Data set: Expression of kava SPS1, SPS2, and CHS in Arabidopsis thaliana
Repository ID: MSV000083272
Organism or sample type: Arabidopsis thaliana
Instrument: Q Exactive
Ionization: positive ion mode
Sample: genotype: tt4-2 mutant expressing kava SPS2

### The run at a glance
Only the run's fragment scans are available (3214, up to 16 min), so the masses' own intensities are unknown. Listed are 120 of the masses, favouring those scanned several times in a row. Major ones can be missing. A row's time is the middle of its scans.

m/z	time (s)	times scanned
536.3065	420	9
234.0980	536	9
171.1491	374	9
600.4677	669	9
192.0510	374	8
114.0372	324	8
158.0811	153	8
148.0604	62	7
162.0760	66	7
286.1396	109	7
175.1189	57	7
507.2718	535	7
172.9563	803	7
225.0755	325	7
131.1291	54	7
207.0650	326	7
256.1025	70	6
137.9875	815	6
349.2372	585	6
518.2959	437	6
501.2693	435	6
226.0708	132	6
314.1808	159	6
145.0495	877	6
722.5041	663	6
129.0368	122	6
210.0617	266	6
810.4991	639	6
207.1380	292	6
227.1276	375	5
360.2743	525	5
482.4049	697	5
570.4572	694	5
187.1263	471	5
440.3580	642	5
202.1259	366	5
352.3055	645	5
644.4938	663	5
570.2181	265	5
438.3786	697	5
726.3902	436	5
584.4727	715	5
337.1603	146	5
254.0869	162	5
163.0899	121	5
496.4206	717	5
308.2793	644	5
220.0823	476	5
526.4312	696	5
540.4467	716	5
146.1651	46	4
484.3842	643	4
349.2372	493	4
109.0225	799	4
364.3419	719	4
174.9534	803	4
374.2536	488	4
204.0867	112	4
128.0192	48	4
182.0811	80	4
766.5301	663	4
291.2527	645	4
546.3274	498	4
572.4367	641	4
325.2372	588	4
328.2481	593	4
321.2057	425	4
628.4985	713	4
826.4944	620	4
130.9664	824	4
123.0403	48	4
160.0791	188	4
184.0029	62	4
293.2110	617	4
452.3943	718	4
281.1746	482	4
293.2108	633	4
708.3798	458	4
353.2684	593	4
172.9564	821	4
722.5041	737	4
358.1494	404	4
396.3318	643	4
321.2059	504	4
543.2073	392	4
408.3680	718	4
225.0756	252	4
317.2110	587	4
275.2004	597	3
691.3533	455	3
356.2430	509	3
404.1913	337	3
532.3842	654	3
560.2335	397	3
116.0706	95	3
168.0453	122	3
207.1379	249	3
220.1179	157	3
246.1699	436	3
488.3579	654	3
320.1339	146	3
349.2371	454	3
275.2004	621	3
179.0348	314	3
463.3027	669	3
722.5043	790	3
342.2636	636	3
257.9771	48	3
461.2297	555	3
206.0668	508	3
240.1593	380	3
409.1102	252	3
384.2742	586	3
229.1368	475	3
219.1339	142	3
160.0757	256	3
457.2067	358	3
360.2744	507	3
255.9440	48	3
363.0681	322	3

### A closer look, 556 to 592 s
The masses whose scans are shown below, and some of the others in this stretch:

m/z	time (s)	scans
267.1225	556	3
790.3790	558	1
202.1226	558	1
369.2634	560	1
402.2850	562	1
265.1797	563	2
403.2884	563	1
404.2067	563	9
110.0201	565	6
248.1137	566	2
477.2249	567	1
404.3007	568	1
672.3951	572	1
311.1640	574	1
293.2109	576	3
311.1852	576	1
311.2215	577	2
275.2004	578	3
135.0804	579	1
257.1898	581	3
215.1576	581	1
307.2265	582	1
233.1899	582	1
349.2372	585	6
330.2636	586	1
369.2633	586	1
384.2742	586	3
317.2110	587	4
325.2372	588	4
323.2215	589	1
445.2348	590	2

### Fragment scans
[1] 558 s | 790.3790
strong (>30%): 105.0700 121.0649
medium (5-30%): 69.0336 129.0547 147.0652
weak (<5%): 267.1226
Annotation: Ion C44H56NO12+, likely [2M+NH4]+ of C22H26O6; structure open. This ion alone may not settle the call. Confidence 0.89.
Assigned peaks: m/z 267.1226 C14H19O5+ | m/z 147.0652 C6H11O4+ | m/z 129.0547 C6H9O3+ | m/z 121.0649 C8H9O+ | m/z 105.0700 C8H9+ | m/z 69.0336 C4H5O+

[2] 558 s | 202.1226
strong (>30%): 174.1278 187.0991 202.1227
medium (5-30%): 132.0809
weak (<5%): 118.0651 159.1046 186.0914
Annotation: The ion is C13H16NO+. Confidence 1.00.
Assigned peaks: m/z 202.1227 C13H16NO+ (precursor) | m/z 187.0991 C12H13NO+• | m/z 186.0914 C12H12NO+ (loss of CH4) | m/z 174.1278 C12H16N+ (loss of CO) | m/z 132.0809 C9H10N+ (loss of C4H6O)

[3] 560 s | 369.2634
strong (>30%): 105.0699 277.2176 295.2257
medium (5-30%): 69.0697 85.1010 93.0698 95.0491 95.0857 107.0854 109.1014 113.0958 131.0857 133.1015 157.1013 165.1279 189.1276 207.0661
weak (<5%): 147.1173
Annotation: The ion is C21H37O5+. Confidence 0.99.
Assigned peaks: m/z 189.1276 C13H17O+ | m/z 165.1279 C11H17O+ | m/z 157.1013 C12H13+ | m/z 147.1173 C11H15+ | m/z 133.1015 C10H13+ | m/z 131.0857 C10H11+ | m/z 113.0958 C7H13O+ | m/z 109.1014 C8H13+ | m/z 107.0854 C8H11+ | m/z 105.0699 C8H9+ | m/z 95.0857 C7H11+ | m/z 95.0491 C6H7O+ | m/z 93.0698 C7H9+ | m/z 85.1010 C6H13+ | m/z 69.0697 C5H9+

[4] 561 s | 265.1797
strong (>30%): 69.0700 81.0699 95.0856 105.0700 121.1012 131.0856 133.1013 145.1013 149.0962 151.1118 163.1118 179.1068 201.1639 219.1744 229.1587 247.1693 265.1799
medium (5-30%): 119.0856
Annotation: The ion is C16H25O3+. Confidence 1.00.
Assigned peaks: m/z 265.1799 C16H25O3+ (precursor) | m/z 247.1693 C16H23O2+ (loss of H2O) | m/z 229.1587 C16H21O+ (loss of 2 H2O) | m/z 219.1744 C15H23O+ (loss of CH2O2) | m/z 201.1639 C15H21+ (loss of CH2O2 + H2O) | m/z 179.1068 C11H15O2+ (loss of C5H10O) | m/z 163.1118 C11H15O+ | m/z 151.1118 C10H15O+ | m/z 149.0962 C10H13O+ | m/z 145.1013 C11H13+ | m/z 133.1013 C10H13+ | m/z 131.0856 C10H11+ | m/z 121.1012 C9H13+ | m/z 119.0856 C9H11+ | m/z 105.0700 C8H9+ | m/z 95.0856 C7H11+ | m/z 81.0699 C6H9+ | m/z 69.0700 C5H9+
Candidates for C16H24O3 [M+H]+, with the chance of each: dinor-OPDA, CCC=CCC1C(=O)C=CC1CCCCCC(=O)O, p=0.14 | other, p=0.86

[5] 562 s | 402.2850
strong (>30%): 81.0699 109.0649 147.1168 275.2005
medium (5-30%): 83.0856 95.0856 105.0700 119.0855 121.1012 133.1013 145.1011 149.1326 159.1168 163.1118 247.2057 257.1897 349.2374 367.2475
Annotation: Ion C21H40NO6+, likely [M+NH4]+ of C21H36O6; structure open. Confidence 0.99.
Assigned peaks: m/z 367.2475 C21H35O5+ (loss of H2O + NH3) | m/z 349.2374 C21H33O4+ (loss of 2 H2O + NH3) | m/z 275.2005 C18H27O2+ | m/z 257.1897 C18H25O+ | m/z 163.1118 C11H15O+ | m/z 159.1168 C12H15+ | m/z 149.1326 C11H17+ | m/z 147.1168 C11H15+ | m/z 145.1011 C11H13+ | m/z 133.1013 C10H13+ | m/z 121.1012 C9H13+ | m/z 119.0855 C9H11+ | m/z 109.0649 C7H9O+ | m/z 105.0700 C8H9+ | m/z 95.0856 C7H11+ | m/z 83.0856 C6H11+ | m/z 81.0699 C6H9+

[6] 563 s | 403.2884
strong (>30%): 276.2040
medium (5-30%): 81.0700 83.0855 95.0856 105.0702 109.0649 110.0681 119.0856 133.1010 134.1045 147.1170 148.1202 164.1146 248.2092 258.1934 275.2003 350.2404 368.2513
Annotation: The ion is C21H40NO6+. What was isolated is the M+1 isotope of that ion.

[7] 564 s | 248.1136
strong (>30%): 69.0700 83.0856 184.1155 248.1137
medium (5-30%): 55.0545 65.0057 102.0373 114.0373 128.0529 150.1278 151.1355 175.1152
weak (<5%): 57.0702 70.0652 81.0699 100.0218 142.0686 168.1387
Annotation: [M+H]+ of C11H21NOS2, probably 1-isothiocyanato-9-(methylsulfinyl)nonane, C[S+]([O-])CCCCCCCCCN=C=S. Confidence 0.74.
Assigned peaks: m/z 248.1137 C11H22NOS2+ (precursor) | m/z 184.1155 C10H18NS+ (*CCCCCCCCCN=C=S) | m/z 175.1152 C9H19OS+ (*CCCCCCCC[S+](C)[O-]) | m/z 150.1278 C10H16N+ | m/z 128.0529 C6H10NS+ (*CCCCCN=C=S) | m/z 114.0373 C5H8NS+ (*CCCCN=C=S) | m/z 102.0373 C4H8NS+ (*CCCN=C=S) | m/z 83.0856 C6H11+ | m/z 81.0699 C6H9+ | m/z 69.0700 C5H9+ | m/z 65.0057 CH5OS+ | m/z 57.0702 C4H9+ | m/z 55.0545 C4H7+
Candidates for C11H21NOS2 [M+H]+, with the chance of each: 1-isothiocyanato-9-(methylsulfinyl)nonane, C[S+]([O-])CCCCCCCCCN=C=S, p=0.74 | other, p=0.26

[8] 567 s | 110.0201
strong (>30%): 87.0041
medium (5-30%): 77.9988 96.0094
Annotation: Reads as inorganic or metal-containing ion. Confidence 0.92.

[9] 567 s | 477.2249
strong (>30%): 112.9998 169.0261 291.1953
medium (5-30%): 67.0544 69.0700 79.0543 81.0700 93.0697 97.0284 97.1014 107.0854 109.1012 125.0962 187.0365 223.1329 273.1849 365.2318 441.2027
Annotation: Ranked ion formulas (unconfirmed): C22H38O9P+ 0.84; C27H34NaO6+ 0.11. The first would be C22H37O9P as [M+H]+. Under C22H38O9P+: assigned ions: 441.2027 C22H34O7P+, 365.2318 C21H33O5+, 291.1953 C18H27O3+, 273.1849 C18H25O2+, 223.1329 C13H19O3+, 187.0365 C4H12O6P+, 169.0261 C4H10O5P+, 125.0962 C8H13O+, 112.9998 CH6O4P+, 109.1012 C8H13+, 107.0854 C8H11+, 97.1014 C7H13+, 97.0284 C5H5O2+, 93.0697 C7H9+, 81.0700 C6H9+, 79.0543 C6H7+, 69.0700 C5H9+, 67.0544 C5H7+.

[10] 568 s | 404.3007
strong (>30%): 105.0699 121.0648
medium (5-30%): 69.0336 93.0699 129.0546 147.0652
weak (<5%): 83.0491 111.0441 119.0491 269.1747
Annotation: Ion C21H42NO6+, likely [M+NH4]+ of C21H38O6; structure open. Confidence 0.87.
Assigned peaks: m/z 147.0652 C6H11O4+ | m/z 129.0546 C6H9O3+ | m/z 121.0648 C8H9O+ | m/z 111.0441 C6H7O2+ | m/z 105.0699 C8H9+ | m/z 93.0699 C7H9+ | m/z 69.0336 C4H5O+

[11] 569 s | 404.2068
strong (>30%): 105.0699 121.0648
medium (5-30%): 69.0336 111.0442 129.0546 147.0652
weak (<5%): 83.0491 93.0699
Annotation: Ion C22H30NO6+, likely [M+NH4]+ of C22H26O6; structure open. Confidence 0.98.
Assigned peaks: m/z 147.0652 C6H11O4+ | m/z 129.0546 C6H9O3+ | m/z 121.0648 C8H9O+ | m/z 111.0442 C6H7O2+ | m/z 105.0699 C8H9+ | m/z 93.0699 C7H9+ | m/z 69.0336 C4H5O+
Candidates for C22H26O6 [M+NH4]+, with the chance of each: Cc1ccc(C2OC3COC(c4ccc(C)cc4)OC3C(C(O)CO)O2)cc1, p=0.47 | Cc1ccc(C2OCC(C(O)C(O)C3COC(c4ccc(C)cc4)O3)O2)cc1, p=0.09 | Cc1ccccc1C1OC2COC(c3ccccc3C)OC2C(C(O)CO)O1, p=0.04 | Cc1ccc(C2OCC(C3OC(c4ccc(C)cc4)OC3C(O)CO)O2)cc1, p=0.03 | other, p=0.37

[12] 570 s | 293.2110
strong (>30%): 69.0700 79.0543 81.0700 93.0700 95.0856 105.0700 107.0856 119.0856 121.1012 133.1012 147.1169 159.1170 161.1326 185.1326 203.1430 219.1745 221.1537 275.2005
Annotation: The ion is C18H29O3+. Confidence 1.00.
Assigned peaks: m/z 275.2005 C18H27O2+ (loss of H2O) | m/z 221.1537 C14H21O2+ (loss of C4H8O) | m/z 219.1745 C15H23O+ (loss of C3H6O2) | m/z 203.1430 C14H19O+ (loss of C4H10O2) | m/z 161.1326 C12H17+ | m/z 159.1170 C12H15+ | m/z 147.1169 C11H15+ | m/z 133.1012 C10H13+ | m/z 121.1012 C9H13+ | m/z 119.0856 C9H11+ | m/z 107.0856 C8H11+ | m/z 105.0700 C8H9+ | m/z 95.0856 C7H11+ | m/z 93.0700 C7H9+ | m/z 81.0700 C6H9+ | m/z 79.0543 C6H7+ | m/z 69.0700 C5H9+

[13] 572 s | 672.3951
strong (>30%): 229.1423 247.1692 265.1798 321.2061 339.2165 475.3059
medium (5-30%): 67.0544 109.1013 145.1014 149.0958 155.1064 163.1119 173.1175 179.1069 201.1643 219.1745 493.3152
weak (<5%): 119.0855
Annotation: Ion formula probably C34H58NO12+. Confidence 0.56.
Assigned peaks: m/z 493.3152 C28H45O7+ | m/z 475.3059 C28H43O6+ | m/z 339.2165 C19H31O5+ | m/z 321.2061 C19H29O4+ | m/z 265.1798 C16H25O3+ | m/z 247.1692 C16H23O2+ | m/z 219.1745 C15H23O+ | m/z 201.1643 C15H21+ | m/z 179.1069 C11H15O2+ | m/z 173.1175 C9H17O3+ | m/z 163.1119 C11H15O+ | m/z 155.1064 C9H15O2+ | m/z 149.0958 C10H13O+ | m/z 145.1014 C11H13+ | m/z 119.0855 C9H11+ | m/z 109.1013 C8H13+ | m/z 67.0544 C5H7+

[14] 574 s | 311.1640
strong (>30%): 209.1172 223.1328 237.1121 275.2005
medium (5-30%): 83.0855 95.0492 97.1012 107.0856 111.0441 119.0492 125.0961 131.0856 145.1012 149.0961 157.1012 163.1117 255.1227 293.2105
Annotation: Ion formula probably C20H23O3+. A better scan would help confirm this. Confidence 0.80.
Assigned peaks: m/z 223.1328 C13H19O3+ (loss of C7H4) | m/z 209.1172 C12H17O3+ | m/z 163.1117 C11H15O+ | m/z 157.1012 C12H13+ | m/z 149.0961 C10H13O+ | m/z 145.1012 C11H13+ | m/z 131.0856 C10H11+ | m/z 125.0961 C8H13O+ | m/z 119.0492 C8H7O+ | m/z 111.0441 C6H7O2+ | m/z 107.0856 C8H11+ | m/z 97.1012 C7H13+ | m/z 95.0492 C6H7O+ | m/z 83.0855 C6H11+

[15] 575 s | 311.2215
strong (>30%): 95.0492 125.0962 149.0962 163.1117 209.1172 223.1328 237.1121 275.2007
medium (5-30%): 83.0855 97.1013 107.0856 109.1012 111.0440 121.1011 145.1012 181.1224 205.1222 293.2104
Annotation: The ion is C18H31O4+. Confidence 0.99.
Assigned peaks: m/z 293.2104 C18H29O3+ (loss of H2O) | m/z 275.2007 C18H27O2+ (loss of 2 H2O) | m/z 223.1328 C13H19O3+ (loss of C5H12O) | m/z 209.1172 C12H17O3+ | m/z 181.1224 C11H17O2+ | m/z 163.1117 C11H15O+ | m/z 149.0962 C10H13O+ | m/z 145.1012 C11H13+ | m/z 125.0962 C8H13O+ | m/z 121.1011 C9H13+ | m/z 111.0440 C6H7O2+ | m/z 109.1012 C8H13+ | m/z 107.0856 C8H11+ | m/z 97.1013 C7H13+ | m/z 95.0492 C6H7O+ | m/z 83.0855 C6H11+

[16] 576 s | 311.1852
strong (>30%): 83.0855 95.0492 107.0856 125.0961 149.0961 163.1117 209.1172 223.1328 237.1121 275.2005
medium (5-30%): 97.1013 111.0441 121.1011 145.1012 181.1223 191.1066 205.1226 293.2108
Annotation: Ion C17H27O5+, likely [M+H]+ of C17H26O5; structure open. Confidence 0.81.
Assigned peaks: m/z 237.1121 C13H17O4+ (loss of C4H10O) | m/z 223.1328 C13H19O3+ (loss of C4H8O2) | m/z 209.1172 C12H17O3+ | m/z 205.1226 C13H17O2+ | m/z 191.1066 C12H15O2+ | m/z 181.1223 C11H17O2+ | m/z 163.1117 C11H15O+ | m/z 149.0961 C10H13O+ | m/z 145.1012 C11H13+ | m/z 125.0961 C8H13O+ | m/z 121.1011 C9H13+ | m/z 111.0441 C6H7O2+ | m/z 107.0856 C8H11+ | m/z 97.1013 C7H13+ | m/z 95.0492 C6H7O+ | m/z 83.0855 C6H11+

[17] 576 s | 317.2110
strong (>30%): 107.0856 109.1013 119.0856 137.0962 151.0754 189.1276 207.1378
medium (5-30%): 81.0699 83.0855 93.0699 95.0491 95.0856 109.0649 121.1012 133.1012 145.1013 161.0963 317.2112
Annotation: Ion C20H29O3+, likely [M+H]+ of C20H28O3; structure open. Confidence 0.80.
Assigned peaks: m/z 317.2112 C20H29O3+ (precursor) | m/z 207.1378 C13H19O2+ | m/z 189.1276 C13H17O+ | m/z 161.0963 C11H13O+ | m/z 151.0754 C9H11O2+ | m/z 145.1013 C11H13+ | m/z 137.0962 C9H13O+ | m/z 133.1012 C10H13+ | m/z 121.1012 C9H13+ | m/z 119.0856 C9H11+ | m/z 109.1013 C8H13+ | m/z 109.0649 C7H9O+ | m/z 107.0856 C8H11+ | m/z 95.0856 C7H11+ | m/z 95.0491 C6H7O+ | m/z 93.0699 C7H9+ | m/z 83.0855 C6H11+ | m/z 81.0699 C6H9+
Candidates for C20H28O3 [M+H]+, with the chance of each: hydroxyretinoate, CC(C=CC1=C(C)C(O)CCC1(C)C)=CC=CC(C)=CC(=O)O, p=0.18 | CC(C=CC1=C(C)C(=O)C(O)CC1(C)C)=CC=CC(C)=CCO, p=0.07 | CC(C=CC=C(C)C=CC(=O)C1(C)CC(O)CC1(C)C)=CC=O, p=0.05 | CC(C=CC=C(C)C=CC12OC1(C)CC(O)CC2(C)C)=CC=O (in silico), p=0.03 | other, p=0.67

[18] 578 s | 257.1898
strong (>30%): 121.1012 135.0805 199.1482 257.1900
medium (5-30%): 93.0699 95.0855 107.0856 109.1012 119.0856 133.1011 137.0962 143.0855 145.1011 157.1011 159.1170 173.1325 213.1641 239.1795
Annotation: The ion is C18H25O+. Confidence 1.00.
Assigned peaks: m/z 257.1900 C18H25O+ (precursor) | m/z 239.1795 C18H23+ (loss of H2O) | m/z 213.1641 C16H21+ (loss of C2H4O) | m/z 199.1482 C15H19+ (loss of C3H6O) | m/z 173.1325 C13H17+ (loss of C5H8O) | m/z 159.1170 C12H15+ (loss of C6H10O) | m/z 157.1011 C12H13+ | m/z 145.1011 C11H13+ | m/z 143.0855 C11H11+ | m/z 137.0962 C9H13O+ | m/z 135.0805 C9H11O+ | m/z 133.1011 C10H13+ | m/z 121.1012 C9H13+ | m/z 119.0856 C9H11+ | m/z 109.1012 C8H13+ | m/z 107.0856 C8H11+ | m/z 95.0855 C7H11+ | m/z 93.0699 C7H9+

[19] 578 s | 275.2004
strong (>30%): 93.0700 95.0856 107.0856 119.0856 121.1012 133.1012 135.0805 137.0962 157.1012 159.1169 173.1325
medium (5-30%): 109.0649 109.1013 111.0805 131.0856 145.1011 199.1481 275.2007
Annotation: The ion is C18H27O2+. Confidence 1.00.
Assigned peaks: m/z 275.2007 C18H27O2+ (precursor) | m/z 199.1481 C15H19+ (loss of C3H8O2) | m/z 173.1325 C13H17+ | m/z 159.1169 C12H15+ | m/z 157.1012 C12H13+ | m/z 145.1011 C11H13+ | m/z 137.0962 C9H13O+ | m/z 135.0805 C9H11O+ | m/z 133.1012 C10H13+ | m/z 131.0856 C10H11+ | m/z 121.1012 C9H13+ | m/z 119.0856 C9H11+ | m/z 111.0805 C7H11O+ | m/z 109.1013 C8H13+ | m/z 109.0649 C7H9O+ | m/z 107.0856 C8H11+ | m/z 95.0856 C7H11+ | m/z 93.0700 C7H9+

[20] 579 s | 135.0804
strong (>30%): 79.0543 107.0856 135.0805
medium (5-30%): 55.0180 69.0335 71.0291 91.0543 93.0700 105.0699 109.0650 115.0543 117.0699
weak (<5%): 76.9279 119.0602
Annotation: The ion is C9H11O+. Confidence 1.00.
Assigned peaks: m/z 135.0805 C9H11O+ (precursor) | m/z 117.0699 C9H9+ (loss of H2O) | m/z 109.0650 C7H9O+ (loss of C2H2) | m/z 107.0856 C8H11+ (loss of CO) | m/z 105.0699 C8H9+ (loss of CH2O) | m/z 93.0700 C7H9+ (loss of C2H2O) | m/z 91.0543 C7H7+ (loss of C2H4O) | m/z 79.0543 C6H7+ (loss of C3H4O) | m/z 69.0335 C4H5O+ (loss of C5H6) | m/z 55.0180 C3H3O+ (loss of C6H8)

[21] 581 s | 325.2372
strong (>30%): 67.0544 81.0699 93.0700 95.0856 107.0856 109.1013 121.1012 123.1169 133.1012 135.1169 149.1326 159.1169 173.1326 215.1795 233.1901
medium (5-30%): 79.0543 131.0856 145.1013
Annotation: Likely the lipid MG 16:3 (C19H32O4, [M+H]+). Confidence 0.88.
Assigned peaks: m/z 233.1901 C16H25O+ (loss of C3H8O3) | m/z 215.1795 C16H23+ | m/z 173.1326 C13H17+ | m/z 159.1169 C12H15+ | m/z 149.1326 C11H17+ | m/z 145.1013 C11H13+ | m/z 135.1169 C10H15+ | m/z 133.1012 C10H13+ | m/z 131.0856 C10H11+ | m/z 123.1169 C9H15+ | m/z 121.1012 C9H13+ | m/z 109.1013 C8H13+ | m/z 107.0856 C8H11+ | m/z 95.0856 C7H11+ | m/z 93.0700 C7H9+ | m/z 81.0699 C6H9+ | m/z 79.0543 C6H7+ | m/z 67.0544 C5H7+

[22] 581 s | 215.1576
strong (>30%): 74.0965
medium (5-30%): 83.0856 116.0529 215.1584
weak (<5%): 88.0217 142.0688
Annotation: [M+H]+ of C11H22N2S, probably 3-cyclohexyl-1,1-diethylthiourea, CCN(CC)C(=S)NC1CCCCC1. Confidence 0.77. Likely class: Thioureas.
Assigned peaks: m/z 215.1584 C11H23N2S+ (precursor) | m/z 116.0529 C5H10NS+ (*C(=S)N(CC)CC) | m/z 83.0856 C6H11+ (*C1CCCCC1) | m/z 74.0965 C4H12N+ (*N(CC)CC)
Candidates for C11H22N2S [M+H]+, with the chance of each: 3-cyclohexyl-1,1-diethylthiourea, CCN(CC)C(=S)NC1CCCCC1, p=0.77 | other, p=0.23

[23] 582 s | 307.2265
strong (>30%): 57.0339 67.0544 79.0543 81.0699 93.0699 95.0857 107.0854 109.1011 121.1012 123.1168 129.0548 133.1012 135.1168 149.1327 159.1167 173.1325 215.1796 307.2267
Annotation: The ion is C19H31O3+. Confidence 1.00.
Assigned peaks: m/z 307.2267 C19H31O3+ (precursor) | m/z 215.1796 C16H23+ (loss of C3H8O3) | m/z 173.1325 C13H17+ | m/z 159.1167 C12H15+ | m/z 149.1327 C11H17+ | m/z 135.1168 C10H15+ | m/z 133.1012 C10H13+ | m/z 129.0548 C6H9O3+ | m/z 123.1168 C9H15+ | m/z 121.1012 C9H13+ | m/z 109.1011 C8H13+ | m/z 107.0854 C8H11+ | m/z 95.0857 C7H11+ | m/z 93.0699 C7H9+ | m/z 81.0699 C6H9+ | m/z 79.0543 C6H7+ | m/z 67.0544 C5H7+ | m/z 57.0339 C3H5O+

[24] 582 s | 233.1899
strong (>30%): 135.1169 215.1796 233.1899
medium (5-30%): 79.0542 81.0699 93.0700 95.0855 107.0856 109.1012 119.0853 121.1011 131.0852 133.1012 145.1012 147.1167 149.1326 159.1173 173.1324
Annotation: The ion is C16H25O+. Confidence 1.00.
Assigned peaks: m/z 233.1899 C16H25O+ (precursor) | m/z 215.1796 C16H23+ (loss of H2O) | m/z 173.1324 C13H17+ (loss of C3H8O) | m/z 159.1173 C12H15+ (loss of C4H10O) | m/z 149.1326 C11H17+ (loss of C5H8O) | m/z 147.1167 C11H15+ (loss of C5H10O) | m/z 145.1012 C11H13+ (loss of C5H12O) | m/z 135.1169 C10H15+ (loss of C6H10O) | m/z 133.1012 C10H13+ | m/z 131.0852 C10H11+ | m/z 121.1011 C9H13+ | m/z 119.0853 C9H11+ | m/z 109.1012 C8H13+ | m/z 107.0856 C8H11+ | m/z 95.0855 C7H11+ | m/z 93.0700 C7H9+ | m/z 81.0699 C6H9+ | m/z 79.0542 C6H7+

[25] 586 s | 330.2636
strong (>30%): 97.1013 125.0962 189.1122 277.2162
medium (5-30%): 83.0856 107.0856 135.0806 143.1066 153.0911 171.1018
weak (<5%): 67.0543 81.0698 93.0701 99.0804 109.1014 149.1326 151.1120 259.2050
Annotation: The ion is C18H36NO4+. Confidence 1.00.
Assigned peaks: m/z 277.2162 C18H29O2+ (loss of 2 H2O + NH3) | m/z 259.2050 C18H27O+ | m/z 189.1122 C9H17O4+ | m/z 171.1018 C9H15O3+ | m/z 153.0911 C9H13O2+ | m/z 151.1120 C10H15O+ | m/z 149.1326 C11H17+ | m/z 143.1066 C8H15O2+ | m/z 135.0806 C9H11O+ | m/z 125.0962 C8H13O+ | m/z 109.1014 C8H13+ | m/z 107.0856 C8H11+ | m/z 97.1013 C7H13+ | m/z 83.0856 C6H11+ | m/z 81.0698 C6H9+ | m/z 67.0543 C5H7+

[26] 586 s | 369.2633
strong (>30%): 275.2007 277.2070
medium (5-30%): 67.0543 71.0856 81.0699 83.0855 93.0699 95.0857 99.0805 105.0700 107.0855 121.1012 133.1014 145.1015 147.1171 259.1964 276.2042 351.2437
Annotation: Ion formula probably C21H37O5+. Confidence 0.78.
Assigned peaks: m/z 275.2007 C18H27O2+ | m/z 147.1171 C11H15+ | m/z 145.1015 C11H13+ | m/z 133.1014 C10H13+ | m/z 121.1012 C9H13+ | m/z 107.0855 C8H11+ | m/z 105.0700 C8H9+ | m/z 99.0805 C6H11O+ | m/z 95.0857 C7H11+ | m/z 93.0699 C7H9+ | m/z 83.0855 C6H11+ | m/z 81.0699 C6H9+ | m/z 71.0856 C5H11+ | m/z 67.0543 C5H7+

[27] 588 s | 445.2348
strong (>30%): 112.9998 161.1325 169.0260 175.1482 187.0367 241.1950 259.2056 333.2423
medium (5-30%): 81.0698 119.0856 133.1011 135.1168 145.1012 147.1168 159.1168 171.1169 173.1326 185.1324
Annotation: Ion C22H38O7P+, likely [M+H]+ of C22H37O7P; structure open. Confidence 0.84.
Assigned peaks: m/z 333.2423 C21H33O3+ | m/z 259.2056 C18H27O+ | m/z 241.1950 C18H25+ | m/z 187.0367 C4H12O6P+ | m/z 185.1324 C14H17+ | m/z 175.1482 C13H19+ | m/z 173.1326 C13H17+ | m/z 171.1169 C13H15+ | m/z 169.0260 C4H10O5P+ | m/z 161.1325 C12H17+ | m/z 159.1168 C12H15+ | m/z 147.1168 C11H15+ | m/z 145.1012 C11H13+ | m/z 135.1168 C10H15+ | m/z 133.1011 C10H13+ | m/z 119.0856 C9H11+ | m/z 112.9998 CH6O4P+ | m/z 81.0698 C6H9+
Candidates for C22H37O7P [M+H]+, with the chance of each: CCC=CCC=CCC=CCC=CCCCCC(=O)OCC(O)COP(=O)(O)OC (in silico), p=0.08 | CCC=CCC=CCC=CCC=CCCCCC(=O)OC(CO)COP(=O)(O)OC (in silico), p=0.03 | other, p=0.89

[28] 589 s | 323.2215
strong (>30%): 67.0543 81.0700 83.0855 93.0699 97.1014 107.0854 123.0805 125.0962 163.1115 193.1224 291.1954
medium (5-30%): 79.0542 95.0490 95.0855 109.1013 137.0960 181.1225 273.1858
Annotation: A weak lead: FA 18:4;O2 methyl ester, C19H30O4, [M+H]+. Confidence 0.67.
Assigned peaks: m/z 291.1954 C18H27O3+ (loss of CH4O) | m/z 273.1858 C18H25O2+ | m/z 193.1224 C12H17O2+ | m/z 181.1225 C11H17O2+ | m/z 163.1115 C11H15O+ | m/z 137.0960 C9H13O+ | m/z 125.0962 C8H13O+ | m/z 123.0805 C8H11O+ | m/z 109.1013 C8H13+ | m/z 107.0854 C8H11+ | m/z 97.1014 C7H13+ | m/z 95.0855 C7H11+ | m/z 95.0490 C6H7O+ | m/z 93.0699 C7H9+ | m/z 83.0855 C6H11+ | m/z 81.0700 C6H9+ | m/z 79.0542 C6H7+ | m/z 67.0543 C5H7+

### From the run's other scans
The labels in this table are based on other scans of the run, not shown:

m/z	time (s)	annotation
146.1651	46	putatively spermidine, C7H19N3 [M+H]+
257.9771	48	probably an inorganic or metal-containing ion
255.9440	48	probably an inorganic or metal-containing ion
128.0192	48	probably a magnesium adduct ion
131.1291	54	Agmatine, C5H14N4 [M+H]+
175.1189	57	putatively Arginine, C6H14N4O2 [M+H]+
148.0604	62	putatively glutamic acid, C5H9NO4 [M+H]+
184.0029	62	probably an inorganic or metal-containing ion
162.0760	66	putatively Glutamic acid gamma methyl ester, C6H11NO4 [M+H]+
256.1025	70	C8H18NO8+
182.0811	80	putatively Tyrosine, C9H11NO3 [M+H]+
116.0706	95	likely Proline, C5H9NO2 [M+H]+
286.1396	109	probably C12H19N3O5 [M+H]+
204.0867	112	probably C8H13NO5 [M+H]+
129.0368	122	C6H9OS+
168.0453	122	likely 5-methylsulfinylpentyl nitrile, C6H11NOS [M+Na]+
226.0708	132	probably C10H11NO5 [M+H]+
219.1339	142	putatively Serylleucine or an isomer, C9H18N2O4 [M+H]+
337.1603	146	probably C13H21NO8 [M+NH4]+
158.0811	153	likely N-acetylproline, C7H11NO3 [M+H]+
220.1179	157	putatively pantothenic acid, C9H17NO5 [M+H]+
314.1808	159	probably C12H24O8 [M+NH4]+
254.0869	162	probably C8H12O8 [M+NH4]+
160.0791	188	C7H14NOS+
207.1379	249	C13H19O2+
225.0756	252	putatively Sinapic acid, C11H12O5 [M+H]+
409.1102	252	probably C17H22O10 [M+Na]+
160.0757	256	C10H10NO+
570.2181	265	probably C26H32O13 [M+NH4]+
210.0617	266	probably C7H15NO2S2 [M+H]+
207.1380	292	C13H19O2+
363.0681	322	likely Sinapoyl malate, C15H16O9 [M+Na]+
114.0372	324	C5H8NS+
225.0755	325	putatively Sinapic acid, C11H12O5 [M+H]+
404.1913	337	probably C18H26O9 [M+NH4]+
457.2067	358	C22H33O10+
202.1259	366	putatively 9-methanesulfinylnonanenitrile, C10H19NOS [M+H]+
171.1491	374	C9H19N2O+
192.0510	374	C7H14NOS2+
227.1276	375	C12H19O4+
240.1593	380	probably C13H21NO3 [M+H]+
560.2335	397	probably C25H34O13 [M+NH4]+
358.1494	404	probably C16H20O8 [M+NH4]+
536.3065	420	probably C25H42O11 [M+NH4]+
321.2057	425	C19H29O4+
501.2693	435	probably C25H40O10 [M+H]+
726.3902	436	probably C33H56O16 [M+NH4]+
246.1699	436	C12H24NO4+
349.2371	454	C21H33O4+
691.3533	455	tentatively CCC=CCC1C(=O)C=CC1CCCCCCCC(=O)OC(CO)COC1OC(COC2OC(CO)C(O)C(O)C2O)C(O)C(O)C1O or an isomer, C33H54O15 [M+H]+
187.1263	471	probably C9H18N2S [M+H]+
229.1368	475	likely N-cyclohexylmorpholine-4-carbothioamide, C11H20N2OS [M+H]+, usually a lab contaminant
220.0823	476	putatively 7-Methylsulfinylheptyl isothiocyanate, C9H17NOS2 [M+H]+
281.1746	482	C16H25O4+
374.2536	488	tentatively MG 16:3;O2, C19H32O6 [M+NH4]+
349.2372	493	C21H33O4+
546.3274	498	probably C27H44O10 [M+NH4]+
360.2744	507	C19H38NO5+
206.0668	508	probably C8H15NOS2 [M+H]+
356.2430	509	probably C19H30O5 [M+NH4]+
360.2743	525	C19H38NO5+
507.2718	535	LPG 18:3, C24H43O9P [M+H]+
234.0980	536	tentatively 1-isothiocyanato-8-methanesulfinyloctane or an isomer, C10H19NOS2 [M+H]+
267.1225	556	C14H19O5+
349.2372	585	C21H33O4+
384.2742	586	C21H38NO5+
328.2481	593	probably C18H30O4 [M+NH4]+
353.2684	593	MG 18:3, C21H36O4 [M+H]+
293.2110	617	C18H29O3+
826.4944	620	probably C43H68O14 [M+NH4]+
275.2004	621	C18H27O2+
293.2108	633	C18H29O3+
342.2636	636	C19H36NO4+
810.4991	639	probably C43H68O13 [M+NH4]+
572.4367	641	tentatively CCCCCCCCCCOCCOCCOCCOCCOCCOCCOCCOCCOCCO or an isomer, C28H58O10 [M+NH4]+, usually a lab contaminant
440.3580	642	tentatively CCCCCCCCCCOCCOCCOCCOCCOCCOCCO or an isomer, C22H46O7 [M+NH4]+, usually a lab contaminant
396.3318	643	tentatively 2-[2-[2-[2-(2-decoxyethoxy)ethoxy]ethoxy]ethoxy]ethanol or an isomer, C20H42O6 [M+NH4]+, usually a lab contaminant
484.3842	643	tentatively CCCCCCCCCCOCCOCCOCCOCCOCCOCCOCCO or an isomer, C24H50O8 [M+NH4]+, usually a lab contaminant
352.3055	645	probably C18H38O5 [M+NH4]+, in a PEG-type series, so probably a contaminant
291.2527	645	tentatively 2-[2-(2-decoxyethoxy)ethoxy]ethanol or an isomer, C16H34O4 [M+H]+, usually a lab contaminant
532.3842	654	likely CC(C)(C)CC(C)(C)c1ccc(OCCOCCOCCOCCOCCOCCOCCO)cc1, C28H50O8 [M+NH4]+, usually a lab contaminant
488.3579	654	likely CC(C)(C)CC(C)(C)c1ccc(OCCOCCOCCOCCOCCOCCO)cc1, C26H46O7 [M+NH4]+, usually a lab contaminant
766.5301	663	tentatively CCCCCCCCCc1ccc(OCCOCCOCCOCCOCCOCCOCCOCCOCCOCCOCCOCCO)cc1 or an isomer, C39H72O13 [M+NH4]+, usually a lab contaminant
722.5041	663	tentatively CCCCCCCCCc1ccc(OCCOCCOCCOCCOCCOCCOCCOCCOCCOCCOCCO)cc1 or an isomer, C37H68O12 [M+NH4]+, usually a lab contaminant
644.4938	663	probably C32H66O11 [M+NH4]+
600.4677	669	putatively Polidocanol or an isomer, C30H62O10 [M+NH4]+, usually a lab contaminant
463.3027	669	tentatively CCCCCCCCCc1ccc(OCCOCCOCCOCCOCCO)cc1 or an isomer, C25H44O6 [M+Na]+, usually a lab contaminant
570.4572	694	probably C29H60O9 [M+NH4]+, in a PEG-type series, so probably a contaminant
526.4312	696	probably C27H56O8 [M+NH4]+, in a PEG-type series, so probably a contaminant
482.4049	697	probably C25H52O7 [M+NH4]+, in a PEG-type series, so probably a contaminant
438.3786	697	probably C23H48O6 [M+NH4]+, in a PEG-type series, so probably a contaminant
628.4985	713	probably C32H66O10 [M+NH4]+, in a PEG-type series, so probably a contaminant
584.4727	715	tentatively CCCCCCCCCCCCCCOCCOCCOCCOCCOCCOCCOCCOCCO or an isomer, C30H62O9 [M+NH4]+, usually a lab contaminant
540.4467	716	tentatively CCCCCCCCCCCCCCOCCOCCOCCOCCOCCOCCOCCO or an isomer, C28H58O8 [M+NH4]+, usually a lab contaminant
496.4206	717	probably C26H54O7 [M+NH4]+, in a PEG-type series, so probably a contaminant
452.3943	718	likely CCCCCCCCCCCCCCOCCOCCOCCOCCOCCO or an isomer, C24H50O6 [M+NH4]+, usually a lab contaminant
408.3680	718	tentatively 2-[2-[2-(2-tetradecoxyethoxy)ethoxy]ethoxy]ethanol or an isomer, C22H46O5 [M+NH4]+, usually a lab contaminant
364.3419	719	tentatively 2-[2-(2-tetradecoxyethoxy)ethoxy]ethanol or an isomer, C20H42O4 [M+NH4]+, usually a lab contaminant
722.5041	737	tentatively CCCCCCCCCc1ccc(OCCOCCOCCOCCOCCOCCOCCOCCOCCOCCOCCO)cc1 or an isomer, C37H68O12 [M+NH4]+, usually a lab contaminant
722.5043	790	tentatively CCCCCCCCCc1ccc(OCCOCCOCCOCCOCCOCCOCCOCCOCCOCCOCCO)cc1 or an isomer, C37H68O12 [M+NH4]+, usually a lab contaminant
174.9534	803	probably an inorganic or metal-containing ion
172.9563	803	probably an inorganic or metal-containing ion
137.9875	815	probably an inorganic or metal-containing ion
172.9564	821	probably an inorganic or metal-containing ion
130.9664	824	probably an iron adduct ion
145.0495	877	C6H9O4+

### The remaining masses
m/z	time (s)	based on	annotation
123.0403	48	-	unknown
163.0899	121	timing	probably [M+NH4]+ of the molecule that gives 168.0453 (likely 5-methylsulfinylpentyl nitrile)
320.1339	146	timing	probably [M+H]+ of the molecule that gives 337.1603 (C13H21NO8)
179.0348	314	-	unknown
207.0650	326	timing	probably [M+H-H2O]+ of the molecule that gives 225.0755 (putatively Sinapic acid)
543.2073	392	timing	probably [M+H]+ of the molecule that gives 560.2335 (C25H34O13)
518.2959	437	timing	probably [M+NH4]+ of the molecule that gives 501.2693 (C25H40O10)
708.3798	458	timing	probably [M+NH4]+ of the molecule that gives 691.3533 (C33H54O15)
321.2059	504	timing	probably [M+H-H2O]+ of the molecule that gives 356.2430 (C19H30O5)
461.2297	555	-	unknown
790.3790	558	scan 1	probably C22H26O6 [2M+NH4]+
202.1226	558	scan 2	C13H16NO+
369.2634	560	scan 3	C21H37O5+
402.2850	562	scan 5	probably C21H36O6 [M+NH4]+
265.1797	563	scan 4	C16H25O3+
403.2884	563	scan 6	perhaps an isotope peak of C21H40NO6+
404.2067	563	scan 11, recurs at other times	probably C22H26O6 [M+NH4]+ (perhaps background, or a peak's tail)
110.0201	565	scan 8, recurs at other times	probably an inorganic or metal-containing ion (perhaps background, or a peak's tail)
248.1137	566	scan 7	likely 1-isothiocyanato-9-(methylsulfinyl)nonane, C11H21NOS2 [M+H]+
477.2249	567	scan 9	unknown
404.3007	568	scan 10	probably C21H38O6 [M+NH4]+
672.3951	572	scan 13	tentatively C34H58NO12+
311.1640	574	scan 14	tentatively C20H23O3+
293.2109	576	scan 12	C18H29O3+
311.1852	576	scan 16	probably C17H26O5 [M+H]+
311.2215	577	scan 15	C18H31O4+
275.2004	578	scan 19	C18H27O2+
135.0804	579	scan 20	C9H11O+
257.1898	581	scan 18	C18H25O+
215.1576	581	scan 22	likely 3-cyclohexyl-1,1-diethylthiourea, C11H22N2S [M+H]+, usually a lab contaminant
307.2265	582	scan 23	C19H31O3+
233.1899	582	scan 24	C16H25O+
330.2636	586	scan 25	C18H36NO4+
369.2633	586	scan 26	tentatively C21H37O5+
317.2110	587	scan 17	probably C20H28O3 [M+H]+
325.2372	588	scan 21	likely MG 16:3, C19H32O4 [M+H]+
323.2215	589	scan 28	tentatively FA 18:4;O2 methyl ester, C19H30O4 [M+H]+
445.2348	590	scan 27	probably C22H37O7P [M+H]+
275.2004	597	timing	probably [M+H-2H2O]+ of the molecule that gives 328.2481 (C18H30O4)
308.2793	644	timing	probably [M+NH4]+ of the molecule that gives 291.2527 (tentatively 2-[2-(2-decoxyethoxy)ethoxy]ethanol or an isomer), usually a lab contaminant
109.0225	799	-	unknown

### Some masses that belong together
- At 122 s, 2 masses probably come from one molecule, likely 5-methylsulfinylpentyl nitrile (C6H11NOS): 168.0453 [M+Na]+ and 163.0899 [M+NH4]+.
- At 146 s, 2 masses probably come from one molecule, C13H21NO8: 337.1603 [M+NH4]+ and 320.1339 [M+H]+.
- At 325 s, 2 masses probably come from one molecule, putatively Sinapic acid (C11H12O5): 225.0755 [M+H]+ and 207.0650 [M+H-H2O]+.
- At 397 s, 2 masses probably come from one molecule, C25H34O13: 560.2335 [M+NH4]+ and 543.2073 [M+H]+.
- At 435 s, 2 masses probably come from one molecule, C25H40O10: 501.2693 [M+H]+ and 518.2959 [M+NH4]+.
- At 455 s, 2 masses probably come from one molecule, tentatively CCC=CCC1C(=O)C=CC1CCCCCCCC(=O)OC(CO)COC1OC(COC2OC(CO)C(O)C(O)C2O)C(O)C(O)C1O or an isomer (C33H54O15): 691.3533 [M+H]+ and 708.3798 [M+NH4]+.
- At 509 s, 2 masses probably come from one molecule, C19H30O5: 356.2430 [M+NH4]+ and 321.2059 [M+H-H2O]+.
- At 593 s, 2 masses probably come from one molecule, C18H30O4: 328.2481 [M+NH4]+ and 275.2004 [M+H-2H2O]+.
- At 645 s, 2 masses probably come from one molecule, tentatively 2-[2-(2-decoxyethoxy)ethoxy]ethanol or an isomer (C16H34O4), usually a lab contaminant: 291.2527 [M+H]+ and 308.2793 [M+NH4]+.